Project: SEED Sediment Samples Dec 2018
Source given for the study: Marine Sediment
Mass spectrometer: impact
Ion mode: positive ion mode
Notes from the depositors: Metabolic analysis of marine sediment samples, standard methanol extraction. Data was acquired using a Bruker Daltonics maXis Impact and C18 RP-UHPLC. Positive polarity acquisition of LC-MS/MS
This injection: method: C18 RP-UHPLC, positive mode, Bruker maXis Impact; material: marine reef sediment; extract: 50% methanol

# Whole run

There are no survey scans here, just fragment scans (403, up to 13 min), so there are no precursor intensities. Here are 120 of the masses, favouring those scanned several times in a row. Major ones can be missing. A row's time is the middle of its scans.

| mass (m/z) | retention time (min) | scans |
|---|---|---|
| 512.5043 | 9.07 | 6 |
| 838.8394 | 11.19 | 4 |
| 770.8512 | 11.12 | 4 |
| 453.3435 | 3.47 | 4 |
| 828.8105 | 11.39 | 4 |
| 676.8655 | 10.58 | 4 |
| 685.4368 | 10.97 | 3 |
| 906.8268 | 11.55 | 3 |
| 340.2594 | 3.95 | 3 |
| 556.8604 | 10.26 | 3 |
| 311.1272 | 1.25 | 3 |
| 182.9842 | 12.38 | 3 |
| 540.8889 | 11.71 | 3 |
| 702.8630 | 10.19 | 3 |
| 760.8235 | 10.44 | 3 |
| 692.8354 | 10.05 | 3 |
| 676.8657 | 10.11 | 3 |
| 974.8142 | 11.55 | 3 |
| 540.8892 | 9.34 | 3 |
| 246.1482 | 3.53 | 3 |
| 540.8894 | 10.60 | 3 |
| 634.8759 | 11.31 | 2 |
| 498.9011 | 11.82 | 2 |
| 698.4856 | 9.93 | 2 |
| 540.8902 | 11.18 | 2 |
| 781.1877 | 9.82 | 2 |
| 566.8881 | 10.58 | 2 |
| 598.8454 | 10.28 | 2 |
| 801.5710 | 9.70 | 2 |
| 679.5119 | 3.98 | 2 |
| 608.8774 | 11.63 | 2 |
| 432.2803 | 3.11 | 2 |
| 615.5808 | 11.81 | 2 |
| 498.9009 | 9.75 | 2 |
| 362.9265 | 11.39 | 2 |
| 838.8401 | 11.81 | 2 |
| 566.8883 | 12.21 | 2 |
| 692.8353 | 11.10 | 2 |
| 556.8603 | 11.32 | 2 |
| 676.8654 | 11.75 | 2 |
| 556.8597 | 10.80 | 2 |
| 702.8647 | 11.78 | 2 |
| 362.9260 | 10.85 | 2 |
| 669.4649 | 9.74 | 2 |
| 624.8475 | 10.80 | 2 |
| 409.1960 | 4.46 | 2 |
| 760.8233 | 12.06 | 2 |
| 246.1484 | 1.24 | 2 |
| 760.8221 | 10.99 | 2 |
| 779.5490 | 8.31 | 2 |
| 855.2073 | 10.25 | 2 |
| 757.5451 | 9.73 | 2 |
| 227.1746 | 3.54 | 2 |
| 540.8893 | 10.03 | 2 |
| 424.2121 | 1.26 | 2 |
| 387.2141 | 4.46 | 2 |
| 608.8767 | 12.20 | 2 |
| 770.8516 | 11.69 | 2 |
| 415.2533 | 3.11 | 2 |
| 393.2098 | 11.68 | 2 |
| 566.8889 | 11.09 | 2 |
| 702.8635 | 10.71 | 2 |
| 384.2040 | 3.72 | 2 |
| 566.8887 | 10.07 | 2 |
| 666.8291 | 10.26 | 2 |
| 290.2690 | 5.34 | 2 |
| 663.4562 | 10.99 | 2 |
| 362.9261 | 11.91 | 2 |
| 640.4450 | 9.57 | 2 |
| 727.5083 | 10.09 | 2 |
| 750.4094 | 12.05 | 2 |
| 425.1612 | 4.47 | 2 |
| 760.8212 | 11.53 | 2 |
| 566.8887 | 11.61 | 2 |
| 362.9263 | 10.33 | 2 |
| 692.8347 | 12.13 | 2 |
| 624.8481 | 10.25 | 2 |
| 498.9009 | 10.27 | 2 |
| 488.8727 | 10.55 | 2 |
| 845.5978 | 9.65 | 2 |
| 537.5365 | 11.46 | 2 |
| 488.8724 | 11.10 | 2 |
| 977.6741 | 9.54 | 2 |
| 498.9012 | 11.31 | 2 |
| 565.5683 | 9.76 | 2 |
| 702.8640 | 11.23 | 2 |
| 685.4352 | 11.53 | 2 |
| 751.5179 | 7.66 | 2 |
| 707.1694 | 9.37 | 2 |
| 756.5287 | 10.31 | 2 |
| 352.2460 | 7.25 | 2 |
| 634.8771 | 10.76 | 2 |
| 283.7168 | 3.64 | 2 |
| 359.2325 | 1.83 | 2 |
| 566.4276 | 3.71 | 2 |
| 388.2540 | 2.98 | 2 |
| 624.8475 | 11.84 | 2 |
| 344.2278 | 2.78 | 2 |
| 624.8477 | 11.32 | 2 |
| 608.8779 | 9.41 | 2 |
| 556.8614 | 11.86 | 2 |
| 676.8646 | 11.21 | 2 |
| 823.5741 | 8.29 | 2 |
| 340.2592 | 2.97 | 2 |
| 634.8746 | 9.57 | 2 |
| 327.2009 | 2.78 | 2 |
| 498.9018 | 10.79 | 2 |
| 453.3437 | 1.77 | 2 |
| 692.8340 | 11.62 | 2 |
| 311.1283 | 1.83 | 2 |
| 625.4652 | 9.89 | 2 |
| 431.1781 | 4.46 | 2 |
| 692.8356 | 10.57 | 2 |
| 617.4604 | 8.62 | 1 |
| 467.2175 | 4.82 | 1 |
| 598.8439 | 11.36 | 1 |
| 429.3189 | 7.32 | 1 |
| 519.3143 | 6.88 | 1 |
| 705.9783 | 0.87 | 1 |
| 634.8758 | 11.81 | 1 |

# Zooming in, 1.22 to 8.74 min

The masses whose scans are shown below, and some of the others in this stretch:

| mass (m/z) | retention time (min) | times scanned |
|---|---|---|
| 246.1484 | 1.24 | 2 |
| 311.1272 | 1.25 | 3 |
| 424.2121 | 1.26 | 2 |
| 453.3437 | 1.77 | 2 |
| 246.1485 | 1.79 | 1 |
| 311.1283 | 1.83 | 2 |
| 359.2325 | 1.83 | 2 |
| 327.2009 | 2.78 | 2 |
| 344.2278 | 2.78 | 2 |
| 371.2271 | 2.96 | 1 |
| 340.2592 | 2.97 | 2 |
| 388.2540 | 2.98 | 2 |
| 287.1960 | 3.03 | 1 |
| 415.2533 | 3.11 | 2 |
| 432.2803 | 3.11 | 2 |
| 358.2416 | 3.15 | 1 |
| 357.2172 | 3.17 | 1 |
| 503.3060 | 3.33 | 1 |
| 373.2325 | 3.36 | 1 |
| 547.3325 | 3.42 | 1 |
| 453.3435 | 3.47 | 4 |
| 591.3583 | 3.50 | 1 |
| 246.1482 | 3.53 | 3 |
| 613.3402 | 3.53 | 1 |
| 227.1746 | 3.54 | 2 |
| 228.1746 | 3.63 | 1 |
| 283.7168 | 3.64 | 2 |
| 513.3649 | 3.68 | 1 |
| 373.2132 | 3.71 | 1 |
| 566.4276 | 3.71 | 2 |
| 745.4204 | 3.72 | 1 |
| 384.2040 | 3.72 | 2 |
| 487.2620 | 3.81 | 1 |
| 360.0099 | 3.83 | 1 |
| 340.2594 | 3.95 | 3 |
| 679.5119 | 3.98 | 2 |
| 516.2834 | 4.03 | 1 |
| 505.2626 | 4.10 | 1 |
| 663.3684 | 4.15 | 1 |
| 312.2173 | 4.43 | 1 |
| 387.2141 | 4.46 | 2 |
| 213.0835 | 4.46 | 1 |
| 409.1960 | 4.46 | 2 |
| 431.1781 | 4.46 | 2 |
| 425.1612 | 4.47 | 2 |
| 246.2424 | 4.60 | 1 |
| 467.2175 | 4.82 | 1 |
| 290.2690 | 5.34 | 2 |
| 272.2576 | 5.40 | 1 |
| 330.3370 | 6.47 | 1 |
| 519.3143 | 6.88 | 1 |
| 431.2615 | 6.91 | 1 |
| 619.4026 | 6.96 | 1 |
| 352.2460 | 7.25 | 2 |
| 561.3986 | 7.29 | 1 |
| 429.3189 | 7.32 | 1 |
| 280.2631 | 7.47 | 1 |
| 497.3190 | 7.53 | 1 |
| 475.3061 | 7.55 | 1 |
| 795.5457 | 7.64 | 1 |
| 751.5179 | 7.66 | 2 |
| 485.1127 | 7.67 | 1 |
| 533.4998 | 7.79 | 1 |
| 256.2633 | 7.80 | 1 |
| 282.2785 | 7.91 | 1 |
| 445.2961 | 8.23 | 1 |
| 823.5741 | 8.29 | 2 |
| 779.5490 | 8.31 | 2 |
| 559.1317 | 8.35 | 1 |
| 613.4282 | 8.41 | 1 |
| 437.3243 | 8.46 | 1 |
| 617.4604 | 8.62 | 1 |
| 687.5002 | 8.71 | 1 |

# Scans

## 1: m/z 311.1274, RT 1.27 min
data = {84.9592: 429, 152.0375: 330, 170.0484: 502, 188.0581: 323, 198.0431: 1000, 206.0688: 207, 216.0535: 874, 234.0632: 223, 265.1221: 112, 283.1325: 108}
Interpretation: Likely calcium adduct ion: CaC13H23N2O4+.

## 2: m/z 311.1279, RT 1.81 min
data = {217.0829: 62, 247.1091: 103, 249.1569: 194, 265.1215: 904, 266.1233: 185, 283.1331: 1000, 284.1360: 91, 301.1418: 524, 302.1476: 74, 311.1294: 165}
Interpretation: Tentative composition C19H19O4+.
Fragment ions:
- 311.1294 precursor
- 283.1331 C18H19O3+ (CO lost)
- 265.1215 C18H17O2+ (CH2O2 lost)

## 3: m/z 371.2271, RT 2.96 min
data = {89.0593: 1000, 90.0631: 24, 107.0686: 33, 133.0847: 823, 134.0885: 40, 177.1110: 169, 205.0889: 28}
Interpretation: [M+H]+ of C16H34O9; a weak lead is Octaethylene glycol, OCCOCCOCCOCCOCCOCCOCCOCCO or something close to it. Another ion of the same compound would help confirm this.
Fragment ions:
- 177.1110 C8H17O4+ (C8H18O5 lost)
- 89.0593 C4H9O2+

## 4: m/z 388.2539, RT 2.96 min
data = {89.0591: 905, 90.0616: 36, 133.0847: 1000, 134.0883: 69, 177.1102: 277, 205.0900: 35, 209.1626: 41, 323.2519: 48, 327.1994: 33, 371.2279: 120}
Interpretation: Comes out with scan 3, and together they fit one molecule, C16H34O9, as [M+H]+ there and [M+NH4]+ here. That would make the ion C16H38NO9+.

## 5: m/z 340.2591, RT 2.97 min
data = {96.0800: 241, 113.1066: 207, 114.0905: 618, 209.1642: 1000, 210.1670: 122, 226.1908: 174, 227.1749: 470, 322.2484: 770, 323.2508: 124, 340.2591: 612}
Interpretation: [M+H]+ of C18H33N3O3, probably O=C1CCCCCNC(=O)CCCCCNC(=O)CCCCCN1. Class: Lactams.
Fragment ions:
- 340.2591 precursor
- 322.2484 C18H32N3O2+ (H2O lost)
- 227.1749 C12H23N2O2+ (C6H11NO lost)
- 226.1908 C12H24N3O+ (C6H10O2 lost)
- 209.1642 C12H21N2O+ (C6H13NO2 lost)
- 114.0905 C6H12NO+
- 113.1066 C6H13N2+
- 96.0800 C6H10N+
Structure candidates for C18H33N3O3 [M+H]+, most likely first:
- O=C1CCCCCNC(=O)CCCCCNC(=O)CCCCCN1 75%
- other 25%

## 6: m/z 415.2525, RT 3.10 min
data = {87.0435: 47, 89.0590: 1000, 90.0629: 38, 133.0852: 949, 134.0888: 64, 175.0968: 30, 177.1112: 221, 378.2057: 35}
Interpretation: Putatively Nonaethylene glycol (C18H38O10, [M+H]+): OCCOCCOCCOCCOCCOCCOCCOCCOCCO. Compound class: Organic oxygen compounds > Organooxygen compounds.
Fragment ions:
- 177.1112 C8H17O4+ (*CCOCCOCCOCCO)
- 175.0968 C8H15O4+
- 133.0852 C6H13O3+ (*CCOCCOCCO)
- 89.0590 C4H9O2+ (*CCOCCO)
- 87.0435 C4H7O2+

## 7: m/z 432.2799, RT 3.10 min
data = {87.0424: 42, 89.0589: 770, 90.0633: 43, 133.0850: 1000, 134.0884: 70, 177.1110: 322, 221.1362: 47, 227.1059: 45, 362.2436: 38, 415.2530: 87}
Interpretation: Elutes with scan 6, and together they fit one molecule, C18H38O10, as [M+H]+ there and [M+NH4]+ here. [M+NH4]+ of C18H38O10, probably Nonaethylene glycol, OCCOCCOCCOCCOCCOCCOCCOCCOCCO.
Fragment ions:
- 415.2530 C18H39O10+ (NH3 lost)
- 227.1059 C15H15O2+
- 177.1110 C8H17O4+ (*CCOCCOCCOCCO)
- 133.0850 C6H13O3+ (*CCOCCOCCO)
- 89.0589 C4H9O2+ (*CCOCCO)
Structure candidates for C18H38O10 [M+NH4]+, most likely first:
- Nonaethylene glycol, OCCOCCOCCOCCOCCOCCOCCOCCOCCO 87%
- other 13%

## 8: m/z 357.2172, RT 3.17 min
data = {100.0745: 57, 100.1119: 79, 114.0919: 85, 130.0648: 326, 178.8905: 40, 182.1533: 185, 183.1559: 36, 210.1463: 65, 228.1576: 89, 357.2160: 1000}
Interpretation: Tentative composition C21H29N2O3+.
Fragment ions:
- 357.2160 precursor
- 182.1533 C11H20NO+ (C10H9NO2 lost)
- 130.0648 C9H8N+
- 114.0919 C6H12NO+
- 100.1119 C6H14N+

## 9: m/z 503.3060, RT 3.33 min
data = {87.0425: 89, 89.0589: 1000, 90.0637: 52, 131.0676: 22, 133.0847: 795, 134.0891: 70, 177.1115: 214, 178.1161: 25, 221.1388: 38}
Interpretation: [M+H]+ of C22H46O12; best candidate, uncertain: undecaethylene glycol, OCCOCCOCCOCCOCCOCCOCCOCCOCCOCCOCCO. Another ion of the same compound would help confirm this.
Fragment ions:
- 177.1115 C8H17O4+
- 89.0589 C4H9O2+

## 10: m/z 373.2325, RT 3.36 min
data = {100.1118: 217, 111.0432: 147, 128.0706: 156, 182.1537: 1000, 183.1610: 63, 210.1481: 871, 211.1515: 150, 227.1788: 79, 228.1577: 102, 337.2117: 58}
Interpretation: [M+H]+ of C18H32N2O6, probably O=C(O)CCCCC(=O)NCCCCCCNC(=O)CCCCC(=O)O.
Fragment ions:
- 337.2117 C18H29N2O4+ (2 H2O lost)
- 227.1788 C17H23+
- 210.1481 C12H20NO2+ (C6H13NO4 lost)
- 182.1537 C11H20NO+ (C7H13NO5 lost)
- 128.0706 C6H10NO2+
- 111.0432 C6H7O2+
- 100.1118 C6H14N+
Structure candidates for C18H32N2O6 [M+H]+, most likely first:
- O=C(O)CCCCC(=O)NCCCCCCNC(=O)CCCCC(=O)O 78%
- other 22%

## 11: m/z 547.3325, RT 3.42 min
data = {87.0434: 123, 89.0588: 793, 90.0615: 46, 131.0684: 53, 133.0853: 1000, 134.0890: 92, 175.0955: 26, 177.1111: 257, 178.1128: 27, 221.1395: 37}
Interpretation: Tentative composition C24H51O13+. Another ion of the same compound would help confirm this.
Fragment ions:
- 177.1111 C8H17O4+
- 133.0853 C6H13O3+
- 89.0588 C4H9O2+
- 87.0434 C4H7O2+

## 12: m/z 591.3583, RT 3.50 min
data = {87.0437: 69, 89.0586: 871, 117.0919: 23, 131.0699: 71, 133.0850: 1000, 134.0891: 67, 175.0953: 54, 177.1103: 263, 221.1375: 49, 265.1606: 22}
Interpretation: [M+H]+ of C26H54O14; a weak lead is HO-PEG13-OH, OCCOCCOCCOCCOCCOCCOCCOCCOCCOCCOCCOCCOCCO or something close to it. Another ion of the same compound would help confirm this.
Fragment ions:
- 221.1375 C10H21O5+
- 175.0953 C8H15O4+
- 133.0850 C6H13O3+
- 131.0699 C6H11O3+
- 89.0586 C4H9O2+
- 87.0437 C4H7O2+

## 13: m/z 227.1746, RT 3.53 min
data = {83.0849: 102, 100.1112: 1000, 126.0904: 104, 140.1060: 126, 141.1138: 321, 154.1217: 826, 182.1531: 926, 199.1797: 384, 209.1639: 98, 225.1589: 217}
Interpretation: [M+H]+ of C12H22N2O2; best candidate, uncertain: 1,8-diazacyclotetradecane-2,7-dione, O=C1CCCCC(=O)NCCCCCCN1.
Fragment ions:
- 209.1639 C12H21N2O+ (H2O lost)
- 199.1797 C11H23N2O+ (CO lost)
- 182.1531 C11H20NO+ (CH3NO lost)
- 154.1217 C9H16NO+ (C3H7NO lost)
- 140.1060 C8H14NO+ (C4H9NO lost)
- 126.0904 C7H12NO+ (C5H11NO lost)
- 100.1112 C6H14N+ (C6H9NO2 lost)
- 83.0849 C6H11+ (C6H12N2O2 lost)
Structure candidates for C12H22N2O2 [M+H]+, most likely first:
- 1,8-diazacyclotetradecane-2,7-dione, O=C1CCCCC(=O)NCCCCCCN1 58%
- other 42%

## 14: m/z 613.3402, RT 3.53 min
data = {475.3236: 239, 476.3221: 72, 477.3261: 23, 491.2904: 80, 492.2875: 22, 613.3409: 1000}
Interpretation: Elutes with scan 12, and the two masses fit one molecule, C26H54O14, as [M+H]+ there and [M+Na]+ here. HO-PEG13-OH, OCCOCCOCCOCCOCCOCCOCCOCCOCCOCCOCCOCCOCCO; C26H54O14, [M+Na]+. No standard was run. Class: Organooxygen compounds. Another ion of the same compound would help confirm this.
Fragment ions:
- 613.3409 precursor
- 475.3236 C23H48NaO8+ (C3H6O6 lost)

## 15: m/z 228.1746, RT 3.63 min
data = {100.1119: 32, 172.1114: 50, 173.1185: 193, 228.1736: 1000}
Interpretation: The ion is C16H22N+. This scan alone may not settle the call.

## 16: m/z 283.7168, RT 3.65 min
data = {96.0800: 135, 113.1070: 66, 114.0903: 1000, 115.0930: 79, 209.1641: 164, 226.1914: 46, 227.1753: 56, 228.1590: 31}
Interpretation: No confident formula. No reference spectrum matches.

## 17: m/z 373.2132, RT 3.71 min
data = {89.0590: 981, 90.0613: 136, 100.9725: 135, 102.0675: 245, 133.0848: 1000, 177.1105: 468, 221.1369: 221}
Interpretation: Likely magnesium adduct ion: MgC17H35NO4S+.

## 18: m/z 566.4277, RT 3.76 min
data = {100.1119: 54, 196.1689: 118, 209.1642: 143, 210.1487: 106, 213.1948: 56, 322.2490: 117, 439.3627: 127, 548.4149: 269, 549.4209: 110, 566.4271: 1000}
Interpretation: C30H56N5O5+; most likely C30H55N5O5 as [M+H]+. No structure assigned.
Fragment ions:
- 566.4271 precursor
- 548.4149 C30H54N5O4+ (H2O lost)
- 439.3627 C24H47N4O3+ (C6H9NO2 lost)
- 322.2490 C18H32N3O2+
- 210.1487 C12H20NO2+
- 209.1642 C12H21N2O+
- 196.1689 C12H22NO+
- 100.1119 C6H14N+

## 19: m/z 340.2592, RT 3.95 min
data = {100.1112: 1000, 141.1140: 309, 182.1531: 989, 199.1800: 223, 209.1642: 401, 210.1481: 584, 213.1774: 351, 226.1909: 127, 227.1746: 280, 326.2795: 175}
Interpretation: Tentative composition C18H34N3O3+.
Fragment ions:
- 227.1746 C12H23N2O2+ (C6H11NO lost)
- 226.1909 C12H24N3O+ (C6H10O2 lost)
- 210.1481 C12H20NO2+ (C6H14N2O lost)
- 209.1642 C12H21N2O+ (C6H13NO2 lost)
- 199.1800 C11H23N2O+ (C7H11NO2 lost)
- 182.1531 C11H20NO+ (C7H14N2O2 lost)
- 100.1112 C6H14N+
Structure candidates for C18H33N3O3 [M+H]+, most likely first:
- O=C1CCCCCNC(=O)CCCCC(=O)NCCCCCCN1 (in silico) 23%
- other 77%

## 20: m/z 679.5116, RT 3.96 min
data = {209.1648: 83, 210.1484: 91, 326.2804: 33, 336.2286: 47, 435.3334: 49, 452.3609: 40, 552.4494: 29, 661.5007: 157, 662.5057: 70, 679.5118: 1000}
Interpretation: [M+H]+ of C36H66N6O6; best candidate, uncertain: O=C1CCCCC(=O)NCCCCCCNC(=O)CCCCC(=O)NCCCCCCNC(=O)CCCCC(=O)NCCCCCCN1.
Fragment ions:
- 679.5118 precursor
- 661.5007 C36H65N6O5+ (H2O lost)
- 452.3609 C26H48N2O4+•
- 435.3334 C24H43N4O3+
- 336.2286 C18H30N3O3+
- 326.2804 C18H36N3O2+
- 210.1484 C12H20NO2+
- 209.1648 C12H21N2O+
Structure candidates for C36H66N6O6 [M+H]+, most likely first:
- O=C1CCCCC(=O)NCCCCCCNC(=O)CCCCC(=O)NCCCCCCNC(=O)CCCCC(=O)NCCCCCCN1 60%
- other 40%

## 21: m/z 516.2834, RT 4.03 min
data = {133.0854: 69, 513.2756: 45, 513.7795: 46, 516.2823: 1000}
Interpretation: Tentative composition C22H46NO10S+. This scan alone may not settle the call.

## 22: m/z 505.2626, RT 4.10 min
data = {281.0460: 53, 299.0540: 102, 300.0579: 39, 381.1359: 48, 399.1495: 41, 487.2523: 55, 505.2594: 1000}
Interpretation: Likely siloxane background ion. This scan alone may not settle the call.

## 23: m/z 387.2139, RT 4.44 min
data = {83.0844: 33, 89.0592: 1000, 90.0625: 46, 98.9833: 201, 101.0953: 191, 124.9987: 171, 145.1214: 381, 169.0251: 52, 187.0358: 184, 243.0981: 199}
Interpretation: [M+H]+ of C16H35O8P, probably bis[2-(2-butoxyethoxy)ethyl] hydrogen phosphate, CCCCOCCOCCOP(=O)(O)OCCOCCOCCCC.
Fragment ions:
- 243.0981 C8H20O6P+ (*OP(=O)(O)OCCOCCOCCCC)
- 187.0358 C4H12O6P+
- 169.0251 C4H10O5P+
- 145.1214 C8H17O2+ (*CCOCCOCCCC)
- 124.9987 C2H6O4P+
- 101.0953 C6H13O+ (*CCOCCCC)
- 98.9833 H4O4P+
- 89.0592 C4H9O2+
Structure candidates for C16H35O8P [M+H]+, most likely first:
- bis[2-(2-butoxyethoxy)ethyl] hydrogen phosphate, CCCCOCCOCCOP(=O)(O)OCCOCCOCCCC 70%
- other 30%

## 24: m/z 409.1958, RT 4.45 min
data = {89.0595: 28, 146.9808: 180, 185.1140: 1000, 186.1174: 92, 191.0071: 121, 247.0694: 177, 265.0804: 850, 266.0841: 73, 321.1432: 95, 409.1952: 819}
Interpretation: Elutes with scan 23, and the two masses fit one molecule, C16H35O8P, as [M+H]+ there and [M+Na]+ here. [M+Na]+ of C16H35O8P; best candidate, uncertain: bis[2-(2-butoxyethoxy)ethyl] hydrogen phosphate, CCCCOCCOCCOP(=O)(O)OCCOCCOCCCC. Class: Organic phosphoric acids and derivatives.
Fragment ions:
- 409.1952 precursor
- 321.1432 C12H27NaO6P+ (C4H8O2 lost)
- 265.0804 C8H19NaO6P+ (C8H16O2 lost)
- 247.0694 C8H17NaO5P+ (C8H18O3 lost)
- 191.0071 C4H9NaO5P+
- 185.1140 C8H18NaO3+
- 146.9808 C2H5NaO4P+
Structure candidates for C16H35O8P [M+Na]+, most likely first:
- bis[2-(2-butoxyethoxy)ethyl] hydrogen phosphate, CCCCOCCOCCOP(=O)(O)OCCOCCOCCCC 69%
- other 31%

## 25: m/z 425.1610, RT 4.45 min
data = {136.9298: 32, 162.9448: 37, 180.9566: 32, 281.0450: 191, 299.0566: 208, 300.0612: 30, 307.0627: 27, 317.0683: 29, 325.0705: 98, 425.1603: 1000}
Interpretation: Likely metal adduct ion.

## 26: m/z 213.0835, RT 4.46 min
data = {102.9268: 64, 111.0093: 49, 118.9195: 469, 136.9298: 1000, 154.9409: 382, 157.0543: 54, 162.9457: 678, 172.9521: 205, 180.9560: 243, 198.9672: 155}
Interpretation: Likely inorganic or metal-containing ion.

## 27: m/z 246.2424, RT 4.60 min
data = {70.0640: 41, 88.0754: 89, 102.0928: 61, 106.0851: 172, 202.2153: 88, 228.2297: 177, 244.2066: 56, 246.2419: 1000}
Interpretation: The ion is C14H32NO2+. This scan alone may not settle the call.

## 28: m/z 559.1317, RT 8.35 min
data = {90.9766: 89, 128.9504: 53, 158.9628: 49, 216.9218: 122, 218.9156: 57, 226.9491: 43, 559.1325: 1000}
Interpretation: Likely siloxane background ion. This scan alone may not settle the call.

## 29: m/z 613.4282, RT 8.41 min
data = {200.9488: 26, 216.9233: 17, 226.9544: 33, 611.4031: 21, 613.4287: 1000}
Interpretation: Tentative composition C32H62NaO9+. Another ion of the same compound would help confirm this.

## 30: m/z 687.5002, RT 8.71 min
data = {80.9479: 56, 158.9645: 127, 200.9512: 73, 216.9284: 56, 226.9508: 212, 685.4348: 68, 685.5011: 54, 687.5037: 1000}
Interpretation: Likely inorganic or metal-containing ion.

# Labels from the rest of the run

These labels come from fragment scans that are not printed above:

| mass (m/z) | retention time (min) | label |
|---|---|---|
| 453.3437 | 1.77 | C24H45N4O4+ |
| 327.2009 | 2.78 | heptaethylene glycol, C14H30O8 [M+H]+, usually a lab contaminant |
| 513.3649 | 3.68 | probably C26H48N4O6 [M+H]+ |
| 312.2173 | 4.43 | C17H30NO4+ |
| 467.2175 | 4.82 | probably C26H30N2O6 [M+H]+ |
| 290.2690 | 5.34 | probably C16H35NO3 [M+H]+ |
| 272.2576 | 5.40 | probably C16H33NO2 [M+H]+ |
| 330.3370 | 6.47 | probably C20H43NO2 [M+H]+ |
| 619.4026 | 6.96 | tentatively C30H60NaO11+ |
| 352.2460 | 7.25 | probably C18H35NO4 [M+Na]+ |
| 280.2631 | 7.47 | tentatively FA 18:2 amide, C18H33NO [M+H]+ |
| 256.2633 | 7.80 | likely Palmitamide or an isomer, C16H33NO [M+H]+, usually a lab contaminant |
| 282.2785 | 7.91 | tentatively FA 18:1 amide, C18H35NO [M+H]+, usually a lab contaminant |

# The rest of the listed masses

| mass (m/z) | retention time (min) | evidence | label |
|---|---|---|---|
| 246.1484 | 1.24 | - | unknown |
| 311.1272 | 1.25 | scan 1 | probably a calcium adduct ion |
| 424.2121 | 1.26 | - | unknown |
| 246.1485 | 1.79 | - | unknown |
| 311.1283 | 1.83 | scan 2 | tentatively C19H19O4+ |
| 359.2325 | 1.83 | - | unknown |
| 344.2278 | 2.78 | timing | probably [M+NH4]+ of the molecule that gives 327.2009 (heptaethylene glycol), usually a lab contaminant |
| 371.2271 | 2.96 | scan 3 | tentatively Octaethylene glycol or an isomer, C16H34O9 [M+H]+, usually a lab contaminant |
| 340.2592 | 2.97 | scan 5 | likely O=C1CCCCCNC(=O)CCCCCNC(=O)CCCCCN1, C18H33N3O3 [M+H]+, usually a lab contaminant |
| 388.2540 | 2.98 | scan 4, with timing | probably [M+NH4]+ of the molecule that gives 371.2271 (tentatively Octaethylene glycol or an isomer), usually a lab contaminant |
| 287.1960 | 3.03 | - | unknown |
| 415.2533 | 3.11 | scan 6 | putatively Nonaethylene glycol, C18H38O10 [M+H]+, usually a lab contaminant |
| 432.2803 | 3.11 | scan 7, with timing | probably [M+NH4]+ of the molecule that gives 415.2533 (putatively Nonaethylene glycol), usually a lab contaminant |
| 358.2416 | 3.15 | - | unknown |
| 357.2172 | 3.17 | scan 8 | tentatively C21H29N2O3+ |
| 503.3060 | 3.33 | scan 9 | tentatively undecaethylene glycol, C22H46O12 [M+H]+, usually a lab contaminant |
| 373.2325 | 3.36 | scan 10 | likely O=C(O)CCCCC(=O)NCCCCCCNC(=O)CCCCC(=O)O, C18H32N2O6 [M+H]+, usually a lab contaminant |
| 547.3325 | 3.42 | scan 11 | tentatively C24H51O13+, in a PEG-type series, so probably a contaminant |
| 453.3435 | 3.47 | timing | probably [2M+H]+ of the molecule that gives 227.1746 (tentatively 1,8-diazacyclotetradecane-2,7-dione), usually a lab contaminant |
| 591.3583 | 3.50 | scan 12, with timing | probably [M+H]+ of the molecule that gives 613.3402 (likely HO-PEG13-OH), usually a lab contaminant |
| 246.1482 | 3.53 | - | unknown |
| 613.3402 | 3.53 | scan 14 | likely HO-PEG13-OH, C26H54O14 [M+Na]+, usually a lab contaminant |
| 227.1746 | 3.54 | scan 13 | tentatively 1,8-diazacyclotetradecane-2,7-dione, C12H22N2O2 [M+H]+, usually a lab contaminant |
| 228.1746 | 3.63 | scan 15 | probably C16H22N+ |
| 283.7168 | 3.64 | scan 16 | unknown |
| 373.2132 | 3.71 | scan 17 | probably a magnesium adduct ion |
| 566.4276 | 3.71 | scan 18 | probably C30H55N5O5 [M+H]+ |
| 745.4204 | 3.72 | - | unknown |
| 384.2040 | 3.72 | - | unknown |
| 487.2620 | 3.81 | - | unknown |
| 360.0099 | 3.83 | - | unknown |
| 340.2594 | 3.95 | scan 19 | tentatively C18H34N3O3+ |
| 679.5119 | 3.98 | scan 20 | tentatively O=C1CCCCC(=O)NCCCCCCNC(=O)CCCCC(=O)NCCCCCCNC(=O)CCCCC(=O)NCCCCCCN1, C36H66N6O6 [M+H]+, usually a lab contaminant |
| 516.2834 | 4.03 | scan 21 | tentatively C22H46NO10S+ |
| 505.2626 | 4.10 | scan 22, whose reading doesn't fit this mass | unknown |
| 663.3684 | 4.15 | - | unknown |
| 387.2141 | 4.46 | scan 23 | likely bis[2-(2-butoxyethoxy)ethyl] hydrogen phosphate, C16H35O8P [M+H]+, usually a lab contaminant |
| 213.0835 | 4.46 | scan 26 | probably an inorganic or metal-containing ion |
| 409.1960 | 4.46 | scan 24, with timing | probably [M+Na]+ of the molecule that gives 387.2141 (C16H35O8P), usually a lab contaminant |
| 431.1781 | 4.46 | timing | probably [M+2Na-H]+ of the molecule that gives 387.2141 (C16H35O8P), usually a lab contaminant |
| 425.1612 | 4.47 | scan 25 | probably a metal adduct ion |
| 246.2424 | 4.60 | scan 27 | probably C14H32NO2+ |
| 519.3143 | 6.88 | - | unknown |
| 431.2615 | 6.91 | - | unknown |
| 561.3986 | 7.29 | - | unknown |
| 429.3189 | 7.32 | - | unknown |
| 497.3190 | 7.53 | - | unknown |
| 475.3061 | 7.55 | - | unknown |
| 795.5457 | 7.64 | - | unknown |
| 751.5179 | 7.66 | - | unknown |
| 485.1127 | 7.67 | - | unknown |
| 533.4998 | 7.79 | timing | probably [2M+Na]+ of the molecule that gives 256.2633 (likely Palmitamide or an isomer), usually a lab contaminant |
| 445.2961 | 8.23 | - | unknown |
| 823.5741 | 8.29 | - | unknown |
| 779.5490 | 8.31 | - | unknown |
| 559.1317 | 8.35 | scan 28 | probably a siloxane background ion |
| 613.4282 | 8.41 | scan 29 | tentatively C32H62NaO9+ |
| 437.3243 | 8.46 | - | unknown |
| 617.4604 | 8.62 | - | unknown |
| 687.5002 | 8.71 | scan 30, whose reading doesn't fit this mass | unknown |

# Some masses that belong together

- At 2.78 min, 2 masses probably come from one molecule, heptaethylene glycol (C14H30O8), usually a lab contaminant: 327.2009 [M+H]+ and 344.2278 [M+NH4]+.
- At 2.96 min, 2 masses probably come from one molecule, tentatively Octaethylene glycol or an isomer (C16H34O9), usually a lab contaminant: 371.2271 [M+H]+ and 388.2540 [M+NH4]+.
- At 3.11 min, 2 masses probably come from one molecule, putatively Nonaethylene glycol (C18H38O10), usually a lab contaminant: 415.2533 [M+H]+ and 432.2803 [M+NH4]+.
- At 3.53 min, 2 masses probably come from one molecule, likely HO-PEG13-OH (C26H54O14), usually a lab contaminant: 613.3402 [M+Na]+ and 591.3583 [M+H]+.
- At 3.54 min, 2 masses probably come from one molecule, tentatively 1,8-diazacyclotetradecane-2,7-dione (C12H22N2O2), usually a lab contaminant: 227.1746 [M+H]+ and 453.3435 [2M+H]+.
- At 4.46 min, 3 masses probably come from one molecule, likely bis[2-(2-butoxyethoxy)ethyl] hydrogen phosphate (C16H35O8P), usually a lab contaminant: 387.2141 [M+H]+, 409.1960 [M+Na]+ and 431.1781 [M+2Na-H]+.
- At 7.80 min, 2 masses probably come from one molecule, likely Palmitamide or an isomer (C16H33NO), usually a lab contaminant: 256.2633 [M+H]+ and 533.4998 [2M+Na]+.